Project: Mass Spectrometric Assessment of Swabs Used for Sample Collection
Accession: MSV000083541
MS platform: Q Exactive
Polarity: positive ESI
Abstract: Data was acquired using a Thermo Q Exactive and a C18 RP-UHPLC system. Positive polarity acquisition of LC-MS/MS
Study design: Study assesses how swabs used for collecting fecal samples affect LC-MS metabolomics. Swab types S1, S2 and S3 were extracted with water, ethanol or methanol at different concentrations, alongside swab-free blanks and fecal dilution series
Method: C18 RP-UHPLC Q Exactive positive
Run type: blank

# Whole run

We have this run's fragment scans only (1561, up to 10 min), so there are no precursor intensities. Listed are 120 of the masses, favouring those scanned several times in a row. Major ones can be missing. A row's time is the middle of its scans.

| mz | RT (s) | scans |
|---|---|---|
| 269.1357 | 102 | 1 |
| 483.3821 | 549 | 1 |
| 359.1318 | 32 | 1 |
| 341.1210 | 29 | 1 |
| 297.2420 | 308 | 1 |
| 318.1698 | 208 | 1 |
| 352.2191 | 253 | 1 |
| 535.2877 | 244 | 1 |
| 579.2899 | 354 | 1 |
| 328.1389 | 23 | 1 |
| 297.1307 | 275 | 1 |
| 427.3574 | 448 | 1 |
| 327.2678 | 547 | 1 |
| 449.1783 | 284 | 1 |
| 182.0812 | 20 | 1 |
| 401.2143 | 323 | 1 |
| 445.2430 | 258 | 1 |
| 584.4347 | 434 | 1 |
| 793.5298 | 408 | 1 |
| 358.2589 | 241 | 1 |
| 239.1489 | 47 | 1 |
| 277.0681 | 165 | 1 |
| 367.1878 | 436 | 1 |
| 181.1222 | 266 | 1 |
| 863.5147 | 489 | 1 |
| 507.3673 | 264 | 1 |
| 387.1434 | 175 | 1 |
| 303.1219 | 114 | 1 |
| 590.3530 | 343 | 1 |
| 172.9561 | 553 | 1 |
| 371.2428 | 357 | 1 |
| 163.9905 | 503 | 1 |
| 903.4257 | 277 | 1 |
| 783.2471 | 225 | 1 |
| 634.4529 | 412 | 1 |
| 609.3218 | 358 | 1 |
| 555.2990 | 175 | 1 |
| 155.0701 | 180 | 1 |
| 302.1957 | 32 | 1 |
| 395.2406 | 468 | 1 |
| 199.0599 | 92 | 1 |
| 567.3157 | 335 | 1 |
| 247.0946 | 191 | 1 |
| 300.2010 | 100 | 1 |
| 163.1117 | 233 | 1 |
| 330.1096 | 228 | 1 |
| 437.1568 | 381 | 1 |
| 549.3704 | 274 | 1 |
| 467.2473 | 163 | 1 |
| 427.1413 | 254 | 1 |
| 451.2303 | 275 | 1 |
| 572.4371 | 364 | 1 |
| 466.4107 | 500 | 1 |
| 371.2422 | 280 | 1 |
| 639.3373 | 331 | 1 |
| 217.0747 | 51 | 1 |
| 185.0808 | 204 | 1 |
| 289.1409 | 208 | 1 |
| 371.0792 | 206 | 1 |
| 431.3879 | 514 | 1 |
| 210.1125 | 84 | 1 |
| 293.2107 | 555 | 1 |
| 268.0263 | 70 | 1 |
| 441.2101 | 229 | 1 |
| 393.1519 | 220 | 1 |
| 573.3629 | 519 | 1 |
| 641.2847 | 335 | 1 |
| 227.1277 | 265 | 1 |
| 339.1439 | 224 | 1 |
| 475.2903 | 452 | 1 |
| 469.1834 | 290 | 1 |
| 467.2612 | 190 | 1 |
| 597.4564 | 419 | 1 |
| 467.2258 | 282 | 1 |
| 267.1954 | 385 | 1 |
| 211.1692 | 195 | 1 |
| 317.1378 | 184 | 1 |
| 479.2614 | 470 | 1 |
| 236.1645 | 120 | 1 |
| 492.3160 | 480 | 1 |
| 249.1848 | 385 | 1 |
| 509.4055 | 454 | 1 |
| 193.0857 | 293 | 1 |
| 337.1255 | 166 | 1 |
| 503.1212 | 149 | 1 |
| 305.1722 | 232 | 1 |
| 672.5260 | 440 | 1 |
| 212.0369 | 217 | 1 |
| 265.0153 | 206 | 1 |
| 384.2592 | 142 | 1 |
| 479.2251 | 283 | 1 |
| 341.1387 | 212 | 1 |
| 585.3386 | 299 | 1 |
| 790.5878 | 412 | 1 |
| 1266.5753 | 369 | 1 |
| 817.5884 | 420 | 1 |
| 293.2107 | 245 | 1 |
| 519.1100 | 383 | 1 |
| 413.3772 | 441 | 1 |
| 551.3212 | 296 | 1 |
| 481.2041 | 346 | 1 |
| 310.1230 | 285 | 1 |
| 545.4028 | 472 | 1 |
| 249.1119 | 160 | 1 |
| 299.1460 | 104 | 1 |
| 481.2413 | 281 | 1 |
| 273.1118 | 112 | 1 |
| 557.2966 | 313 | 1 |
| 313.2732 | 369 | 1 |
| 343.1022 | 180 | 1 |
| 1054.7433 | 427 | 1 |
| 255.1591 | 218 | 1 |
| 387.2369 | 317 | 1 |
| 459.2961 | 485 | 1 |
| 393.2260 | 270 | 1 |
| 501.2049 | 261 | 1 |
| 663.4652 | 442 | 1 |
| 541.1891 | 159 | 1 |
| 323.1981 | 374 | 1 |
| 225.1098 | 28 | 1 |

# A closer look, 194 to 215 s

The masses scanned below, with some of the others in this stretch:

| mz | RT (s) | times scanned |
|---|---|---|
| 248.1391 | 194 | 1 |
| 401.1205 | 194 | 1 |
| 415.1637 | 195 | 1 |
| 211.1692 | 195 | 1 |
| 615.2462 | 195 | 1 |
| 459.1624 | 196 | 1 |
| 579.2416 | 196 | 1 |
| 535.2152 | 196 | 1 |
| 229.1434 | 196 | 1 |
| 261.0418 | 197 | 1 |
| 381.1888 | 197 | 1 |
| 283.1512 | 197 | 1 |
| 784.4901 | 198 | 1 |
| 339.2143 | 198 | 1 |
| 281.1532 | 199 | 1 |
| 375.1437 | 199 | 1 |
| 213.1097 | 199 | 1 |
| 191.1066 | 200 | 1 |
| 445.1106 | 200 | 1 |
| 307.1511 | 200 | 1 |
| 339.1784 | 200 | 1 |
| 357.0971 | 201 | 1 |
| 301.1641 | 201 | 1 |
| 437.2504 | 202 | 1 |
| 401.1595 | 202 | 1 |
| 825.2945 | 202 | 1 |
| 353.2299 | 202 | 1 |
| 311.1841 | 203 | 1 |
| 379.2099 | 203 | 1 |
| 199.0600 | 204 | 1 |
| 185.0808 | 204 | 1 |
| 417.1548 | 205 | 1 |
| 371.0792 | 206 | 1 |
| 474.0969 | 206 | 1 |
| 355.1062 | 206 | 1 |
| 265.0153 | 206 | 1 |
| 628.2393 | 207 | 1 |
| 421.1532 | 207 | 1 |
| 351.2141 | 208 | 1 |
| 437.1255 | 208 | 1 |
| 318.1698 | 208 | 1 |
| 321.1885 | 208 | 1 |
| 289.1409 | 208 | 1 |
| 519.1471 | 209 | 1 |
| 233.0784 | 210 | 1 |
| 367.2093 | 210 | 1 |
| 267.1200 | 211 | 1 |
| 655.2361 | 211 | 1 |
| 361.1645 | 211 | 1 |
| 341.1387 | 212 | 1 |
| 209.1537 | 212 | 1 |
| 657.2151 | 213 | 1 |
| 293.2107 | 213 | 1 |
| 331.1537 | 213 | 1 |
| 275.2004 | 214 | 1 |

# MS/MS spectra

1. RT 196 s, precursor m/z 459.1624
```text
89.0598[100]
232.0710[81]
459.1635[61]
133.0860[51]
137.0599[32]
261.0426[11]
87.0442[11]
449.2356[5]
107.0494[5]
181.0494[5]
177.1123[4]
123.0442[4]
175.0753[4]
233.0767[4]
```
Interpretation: Assigned ions: 181.0494 C9H9O4+, 137.0599 C8H9O2+, 133.0860 C6H13O3+, 107.0494 C7H7O+, 89.0598 C4H9O2+, 87.0442 C4H7O2+. Tentatively COc1cc(C(O)C(CO)Oc2c(OC)cc(C=CCO)cc2OC)cc(OC)c1O (C22H28O9, [M+Na]+). Confidence 0.50.
Possible structures for C22H28O9 [M+Na]+ (probability):
- COc1cc(C(O)C(CO)Oc2c(OC)cc(C=CCO)cc2OC)cc(OC)c1O, p=0.50
- none of these, p=0.50

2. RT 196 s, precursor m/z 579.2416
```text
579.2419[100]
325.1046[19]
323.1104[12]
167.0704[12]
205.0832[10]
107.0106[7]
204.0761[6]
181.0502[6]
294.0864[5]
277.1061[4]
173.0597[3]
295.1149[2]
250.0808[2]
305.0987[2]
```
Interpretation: Ion C27H40NaO12+, likely [M+Na]+ of C27H40O12; structure open. This scan alone may not settle the call. Confidence 0.82.

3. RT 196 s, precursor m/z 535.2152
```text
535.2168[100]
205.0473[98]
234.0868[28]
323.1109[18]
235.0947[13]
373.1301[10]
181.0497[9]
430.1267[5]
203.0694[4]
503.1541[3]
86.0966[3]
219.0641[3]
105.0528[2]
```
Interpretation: Tentative composition C25H36NaO11+. Confidence 0.61.

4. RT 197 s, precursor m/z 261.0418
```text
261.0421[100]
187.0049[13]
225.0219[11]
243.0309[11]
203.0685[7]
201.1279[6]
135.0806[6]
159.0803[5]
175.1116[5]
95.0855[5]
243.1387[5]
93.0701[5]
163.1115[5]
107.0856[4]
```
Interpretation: Reads as iron adduct ion (FeC9H17O5+). Confidence 0.73.

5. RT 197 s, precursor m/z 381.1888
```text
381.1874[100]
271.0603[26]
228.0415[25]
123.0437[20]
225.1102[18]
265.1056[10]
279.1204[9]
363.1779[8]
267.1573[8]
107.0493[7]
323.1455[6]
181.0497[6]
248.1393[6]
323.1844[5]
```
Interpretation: Tentative composition C18H30NaO7+. This scan alone may not settle the call. Confidence 0.71.

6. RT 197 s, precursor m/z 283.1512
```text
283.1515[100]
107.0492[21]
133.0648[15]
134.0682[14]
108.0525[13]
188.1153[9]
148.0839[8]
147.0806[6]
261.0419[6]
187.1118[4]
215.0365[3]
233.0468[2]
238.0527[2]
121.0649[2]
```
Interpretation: Unknown.

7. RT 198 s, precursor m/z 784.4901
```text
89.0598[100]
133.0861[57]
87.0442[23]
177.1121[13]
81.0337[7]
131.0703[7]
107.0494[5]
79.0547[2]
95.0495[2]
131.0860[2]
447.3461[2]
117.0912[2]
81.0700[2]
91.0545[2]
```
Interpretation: [M+NH4]+ of C34H70O18, probably HO-PEG17-OH, OCCOCCOCCOCCOCCOCCOCCOCCOCCOCCOCCOCCOCCOCCOCCOCCOCCO. Confidence 0.86. Likely class: Organooxygen compounds.
Possible structures for C34H70O18 [M+NH4]+ (probability):
- HO-PEG17-OH, OCCOCCOCCOCCOCCOCCOCCOCCOCCOCCOCCOCCOCCOCCOCCOCCOCCO, p=0.86
- none of these, p=0.14

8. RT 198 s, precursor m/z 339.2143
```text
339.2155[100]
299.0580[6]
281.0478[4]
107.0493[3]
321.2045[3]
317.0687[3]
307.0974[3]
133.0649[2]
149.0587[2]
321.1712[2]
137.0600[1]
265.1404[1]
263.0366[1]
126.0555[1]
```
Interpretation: Mass differences fit H2O to 321.2045. By mass alone: 126.0555 C6H8NO2+, 107.0493 C7H7O+.

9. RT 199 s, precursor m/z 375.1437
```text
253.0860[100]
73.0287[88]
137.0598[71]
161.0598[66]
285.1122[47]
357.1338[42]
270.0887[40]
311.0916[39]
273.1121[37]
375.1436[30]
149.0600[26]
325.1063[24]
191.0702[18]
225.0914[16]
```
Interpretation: Assigned product ions: 357.1338 C20H21O6+, 285.1122 C17H17O4+, 253.0860 C16H13O3+, 161.0598 C10H9O2+, 137.0598 C8H9O2+, 73.0287 C3H5O2+. Tentatively COc1cc(C2Oc3c(OC)cc(C(=O)CCO)cc3C2CO)ccc1O or a related isomer (C20H22O7, [M+H]+). Confidence 0.51.
Possible structures for C20H22O7 [M+H]+ (probability):
- COc1cc(C2Oc3c(OC)cc(C(=O)CCO)cc3C2CO)ccc1O, p=0.36
- none of these, p=0.64

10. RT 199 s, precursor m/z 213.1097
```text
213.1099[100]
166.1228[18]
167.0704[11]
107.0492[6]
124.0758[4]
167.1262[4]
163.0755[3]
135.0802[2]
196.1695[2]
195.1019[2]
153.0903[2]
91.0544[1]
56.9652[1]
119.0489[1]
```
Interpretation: Reads as inorganic or metal-containing ion. This scan alone may not settle the call. Confidence 0.78.

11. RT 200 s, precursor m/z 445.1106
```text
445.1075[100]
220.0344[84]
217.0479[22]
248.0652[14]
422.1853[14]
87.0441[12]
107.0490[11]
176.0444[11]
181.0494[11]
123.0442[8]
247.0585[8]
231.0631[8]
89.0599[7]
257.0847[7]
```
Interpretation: Candidate ion formulas, none certain: C20H22NaO10+ 0.36. By mass alone: 123.0442 C7H7O2+, 107.0490 C7H7O+, 89.0599 C4H9O2+, 87.0441 C4H7O2+.

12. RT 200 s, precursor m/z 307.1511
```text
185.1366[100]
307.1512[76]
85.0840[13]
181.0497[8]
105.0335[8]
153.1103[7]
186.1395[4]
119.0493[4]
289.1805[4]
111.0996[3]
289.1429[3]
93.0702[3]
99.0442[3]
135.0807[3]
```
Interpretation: Tentative composition C15H24NaO5+. This ion alone may not settle the call.

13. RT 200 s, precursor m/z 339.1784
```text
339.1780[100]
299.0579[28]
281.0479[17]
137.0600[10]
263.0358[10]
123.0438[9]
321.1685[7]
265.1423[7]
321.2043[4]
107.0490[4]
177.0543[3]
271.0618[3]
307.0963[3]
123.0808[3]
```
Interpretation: Mass differences fit H2O to 321.1685. By mass alone: 123.0808 C8H11O+, 107.0490 C7H7O+.

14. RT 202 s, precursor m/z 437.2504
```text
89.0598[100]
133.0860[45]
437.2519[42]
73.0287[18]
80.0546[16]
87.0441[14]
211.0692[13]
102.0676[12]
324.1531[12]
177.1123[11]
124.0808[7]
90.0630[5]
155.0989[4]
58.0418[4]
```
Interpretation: Candidate ion formulas, none certain: C22H38NaO7+ 0.27. By mass alone: 133.0860 C6H13O3+, 89.0598 C4H9O2+, 87.0441 C4H7O2+, 73.0287 C3H5O2+.

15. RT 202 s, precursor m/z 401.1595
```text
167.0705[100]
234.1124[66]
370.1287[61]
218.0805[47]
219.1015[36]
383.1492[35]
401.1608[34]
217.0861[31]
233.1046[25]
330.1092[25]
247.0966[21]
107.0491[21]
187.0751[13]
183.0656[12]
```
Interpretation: Tentative composition C22H25O7+. Confidence 0.87.
Possible structures (probability):
- syringaresinol, COc1cc(C2OCC3C(c4cc(OC)c(O)c(OC)c4)OCC23)cc(OC)c1O as [M+H-H2O]+, p=0.26
- COc1cc(C2c3c(cc(OC)c(OC)c3OC)CC3COC(=O)C32)ccc1O as [M+H]+, p=0.04
- none of these, p=0.70

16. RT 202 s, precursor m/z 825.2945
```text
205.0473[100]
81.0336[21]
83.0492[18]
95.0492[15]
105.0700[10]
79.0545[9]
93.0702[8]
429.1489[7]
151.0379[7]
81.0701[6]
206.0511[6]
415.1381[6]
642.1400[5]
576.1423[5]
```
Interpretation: By mass alone: 105.0700 C8H9+, 95.0492 C6H7O+, 83.0492 C5H7O+, 81.0336 C5H5O+, 79.0545 C6H7+.

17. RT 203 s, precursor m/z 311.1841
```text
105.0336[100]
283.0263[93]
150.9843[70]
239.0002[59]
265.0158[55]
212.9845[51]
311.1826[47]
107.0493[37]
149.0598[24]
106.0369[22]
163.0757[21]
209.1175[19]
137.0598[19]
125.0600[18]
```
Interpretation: By mass alone: 125.0600 C7H9O2+, 107.0493 C7H7O+.

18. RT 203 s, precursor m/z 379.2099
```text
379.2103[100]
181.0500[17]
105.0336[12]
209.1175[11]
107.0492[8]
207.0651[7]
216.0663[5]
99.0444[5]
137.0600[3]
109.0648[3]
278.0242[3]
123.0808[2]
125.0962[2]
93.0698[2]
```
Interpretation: Tentative composition C17H27N6O4+. This spectrum alone may not be enough to confirm it. Confidence 0.54.
Possible structures for C17H26N6O4 [M+H]+ (probability):
- Arg-Gly-Phe, NC(N)=NCCCC(N)C(=O)NCC(=O)NC(Cc1ccccc1)C(=O)O, p=0.32
- none of these, p=0.68

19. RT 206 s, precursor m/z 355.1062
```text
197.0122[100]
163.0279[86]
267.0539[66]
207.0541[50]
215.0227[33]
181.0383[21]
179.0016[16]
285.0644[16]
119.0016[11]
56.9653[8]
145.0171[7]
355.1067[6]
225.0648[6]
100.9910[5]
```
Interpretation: Reads as metal adduct ion. Confidence 0.88.

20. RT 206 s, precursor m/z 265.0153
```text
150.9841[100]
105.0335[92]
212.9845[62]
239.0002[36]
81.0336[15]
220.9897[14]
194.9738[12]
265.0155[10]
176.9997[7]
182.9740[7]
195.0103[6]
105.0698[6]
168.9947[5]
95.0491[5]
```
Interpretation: Reads as iron adduct ion (FeC11H13O4+). Confidence 0.84.

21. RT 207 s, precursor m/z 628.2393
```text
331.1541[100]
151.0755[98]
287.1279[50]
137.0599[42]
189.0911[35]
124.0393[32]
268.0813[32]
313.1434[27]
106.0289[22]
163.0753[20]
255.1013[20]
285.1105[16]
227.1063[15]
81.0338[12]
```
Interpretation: Candidate ion formulas, none certain: C32H38NO12+ 0.34. By mass alone: 124.0393 C6H6NO2+, 81.0338 C5H5O+.

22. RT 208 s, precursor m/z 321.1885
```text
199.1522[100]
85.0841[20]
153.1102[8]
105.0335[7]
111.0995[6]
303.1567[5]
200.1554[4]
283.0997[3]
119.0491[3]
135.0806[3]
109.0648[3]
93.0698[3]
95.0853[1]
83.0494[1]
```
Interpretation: Candidate ion formulas, none certain: C19H29O2S+ 0.14.

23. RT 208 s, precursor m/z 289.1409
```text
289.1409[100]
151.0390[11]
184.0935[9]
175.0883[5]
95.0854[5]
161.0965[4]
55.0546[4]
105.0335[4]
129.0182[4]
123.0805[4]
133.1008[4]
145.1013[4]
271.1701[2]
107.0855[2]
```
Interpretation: Tentative composition C15H22NaO4+. Confidence 0.81.

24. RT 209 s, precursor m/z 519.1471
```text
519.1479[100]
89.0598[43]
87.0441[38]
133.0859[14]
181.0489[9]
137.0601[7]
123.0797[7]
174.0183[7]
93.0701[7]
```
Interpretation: Tentatively COc1cc(CO)ccc1OC1OC(COC(=O)c2cc(OC)c(O)c(OC)c2)C(O)C(O)C1O or a related isomer (C23H28O12, [M+Na]+). Confidence 0.51. Likely class: Tannins.
Possible structures for C23H28O12 [M+Na]+ (probability):
- COc1cc(CO)ccc1OC1OC(COC(=O)c2cc(OC)c(O)c(OC)c2)C(O)C(O)C1O, p=0.34
- COc1cc(C(=O)OCC2OC(Oc3ccc(CCO)cc3O)C(O)C(O)C2O)cc(OC)c1O, p=0.09
- COc1cc(C(=O)OCC2OC(Oc3cc(CCO)ccc3O)C(O)C(O)C2O)cc(OC)c1O, p=0.07
- none of these, p=0.50

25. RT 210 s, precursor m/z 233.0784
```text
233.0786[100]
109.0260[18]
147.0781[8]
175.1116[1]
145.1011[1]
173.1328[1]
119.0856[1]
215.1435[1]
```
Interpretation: Assigned ions: 147.0781 C8H12NaO+, 109.0260 C4H6NaO2+. Tentative composition C11H14NaO4+. Confidence 0.89.
Possible structures for C11H14O4 [M+Na]+ (probability):
- dimethyl bicyclo[2.2.1]hept-5-ene-1,3-dicarboxylate, COC(=O)C1CC2(C(=O)OC)C=CC1C2, p=0.12
- 4-(4-methoxyphenoxy)butanoic acid, COc1ccc(OCCCC(=O)O)cc1, p=0.05
- none of these, p=0.83

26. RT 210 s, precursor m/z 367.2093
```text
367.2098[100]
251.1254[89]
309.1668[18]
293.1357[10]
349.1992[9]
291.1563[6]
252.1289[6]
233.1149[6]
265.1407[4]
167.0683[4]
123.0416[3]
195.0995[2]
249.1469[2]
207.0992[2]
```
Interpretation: Fragment formulas: 309.1668 C15H26NaO5+, 251.1254 C12H20NaO4+. Ion C18H32NaO6+, likely [M+Na]+ of C18H32O6; structure open. Confidence 0.88.

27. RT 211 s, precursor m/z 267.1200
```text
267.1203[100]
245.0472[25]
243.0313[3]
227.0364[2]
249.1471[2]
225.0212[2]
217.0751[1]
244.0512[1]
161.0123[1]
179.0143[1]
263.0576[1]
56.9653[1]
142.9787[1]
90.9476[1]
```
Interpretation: Tentative composition C12H20NaO5+. This scan alone may not settle the call.

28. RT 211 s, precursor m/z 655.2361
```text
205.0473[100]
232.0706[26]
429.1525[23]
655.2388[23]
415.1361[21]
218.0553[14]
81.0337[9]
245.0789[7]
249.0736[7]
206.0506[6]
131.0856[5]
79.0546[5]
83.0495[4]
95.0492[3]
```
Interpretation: Assigned ions: 429.1525 C21H26NaO8+, 415.1361 C20H24NaO8+, 205.0473 C9H10NaO4+. Ion C32H40NaO13+, likely [M+Na]+ of C32H40O13; structure open. Confidence 0.85.

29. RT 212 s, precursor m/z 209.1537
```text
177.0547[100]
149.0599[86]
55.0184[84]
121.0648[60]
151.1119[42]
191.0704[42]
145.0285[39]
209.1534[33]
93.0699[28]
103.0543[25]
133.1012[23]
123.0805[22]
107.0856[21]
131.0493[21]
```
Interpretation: The ion is C13H21O2+. Confidence 1.00.

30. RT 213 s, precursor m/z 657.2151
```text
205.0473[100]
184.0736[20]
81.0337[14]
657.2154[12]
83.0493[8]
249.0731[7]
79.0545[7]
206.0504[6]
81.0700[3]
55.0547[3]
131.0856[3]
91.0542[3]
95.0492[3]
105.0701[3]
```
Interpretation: By mass alone: 83.0493 C5H7O+, 81.0337 C5H5O+, 79.0545 C6H7+.

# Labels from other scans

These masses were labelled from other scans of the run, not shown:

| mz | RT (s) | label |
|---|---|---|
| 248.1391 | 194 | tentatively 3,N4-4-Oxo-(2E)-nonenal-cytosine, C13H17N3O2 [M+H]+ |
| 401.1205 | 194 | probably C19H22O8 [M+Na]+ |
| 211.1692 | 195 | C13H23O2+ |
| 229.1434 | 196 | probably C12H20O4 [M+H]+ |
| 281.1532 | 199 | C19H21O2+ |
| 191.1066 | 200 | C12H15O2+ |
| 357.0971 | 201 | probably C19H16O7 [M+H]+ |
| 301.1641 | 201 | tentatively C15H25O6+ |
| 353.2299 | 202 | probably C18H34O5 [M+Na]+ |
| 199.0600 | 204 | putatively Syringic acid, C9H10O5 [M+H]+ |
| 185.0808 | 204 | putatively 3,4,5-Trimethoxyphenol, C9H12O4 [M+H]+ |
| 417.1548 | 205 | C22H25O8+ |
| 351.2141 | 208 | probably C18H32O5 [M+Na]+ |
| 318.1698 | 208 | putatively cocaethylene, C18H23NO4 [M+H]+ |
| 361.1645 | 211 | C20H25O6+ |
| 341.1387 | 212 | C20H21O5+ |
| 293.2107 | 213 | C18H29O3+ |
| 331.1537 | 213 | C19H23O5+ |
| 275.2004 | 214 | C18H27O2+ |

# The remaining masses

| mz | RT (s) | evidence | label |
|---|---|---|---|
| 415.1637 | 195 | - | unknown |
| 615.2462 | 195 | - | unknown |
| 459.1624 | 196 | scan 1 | tentatively COc1cc(C(O)C(CO)Oc2c(OC)cc(C=CCO)cc2OC)cc(OC)c1O, C22H28O9 [M+Na]+ |
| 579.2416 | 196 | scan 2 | probably C27H40O12 [M+Na]+ |
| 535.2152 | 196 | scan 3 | tentatively C25H36NaO11+ |
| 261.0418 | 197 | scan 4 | probably an iron adduct ion |
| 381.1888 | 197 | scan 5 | tentatively C18H30NaO7+ |
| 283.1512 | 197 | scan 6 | unknown |
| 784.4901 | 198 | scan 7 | likely HO-PEG17-OH, C34H70O18 [M+NH4]+, usually a lab contaminant |
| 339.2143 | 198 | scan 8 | unknown |
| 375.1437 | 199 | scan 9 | tentatively COc1cc(C2Oc3c(OC)cc(C(=O)CCO)cc3C2CO)ccc1O or an isomer, C20H22O7 [M+H]+ |
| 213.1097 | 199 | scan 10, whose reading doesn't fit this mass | unknown |
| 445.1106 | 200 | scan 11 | unknown |
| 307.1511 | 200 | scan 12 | tentatively C15H24NaO5+ |
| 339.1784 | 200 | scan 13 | unknown |
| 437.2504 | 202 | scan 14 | unknown |
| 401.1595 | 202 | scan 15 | tentatively C22H25O7+ |
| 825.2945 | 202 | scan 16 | unknown |
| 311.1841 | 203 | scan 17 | unknown |
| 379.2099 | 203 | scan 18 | tentatively C17H27N6O4+ |
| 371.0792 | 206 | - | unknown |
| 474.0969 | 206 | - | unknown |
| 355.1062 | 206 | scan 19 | probably a metal adduct ion |
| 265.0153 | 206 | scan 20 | probably an iron adduct ion |
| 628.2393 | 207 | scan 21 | unknown |
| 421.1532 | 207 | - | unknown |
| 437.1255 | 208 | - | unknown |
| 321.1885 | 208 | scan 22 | unknown |
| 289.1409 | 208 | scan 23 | tentatively C15H22NaO4+ |
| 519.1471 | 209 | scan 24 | tentatively COc1cc(CO)ccc1OC1OC(COC(=O)c2cc(OC)c(O)c(OC)c2)C(O)C(O)C1O or an isomer, C23H28O12 [M+Na]+ |
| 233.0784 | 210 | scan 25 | tentatively C11H14NaO4+ |
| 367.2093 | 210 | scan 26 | probably C18H32O6 [M+Na]+ |
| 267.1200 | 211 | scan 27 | tentatively C12H20NaO5+ |
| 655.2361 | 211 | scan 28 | probably C32H40O13 [M+Na]+ |
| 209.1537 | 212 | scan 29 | C13H21O2+ |
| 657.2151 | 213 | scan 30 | unknown |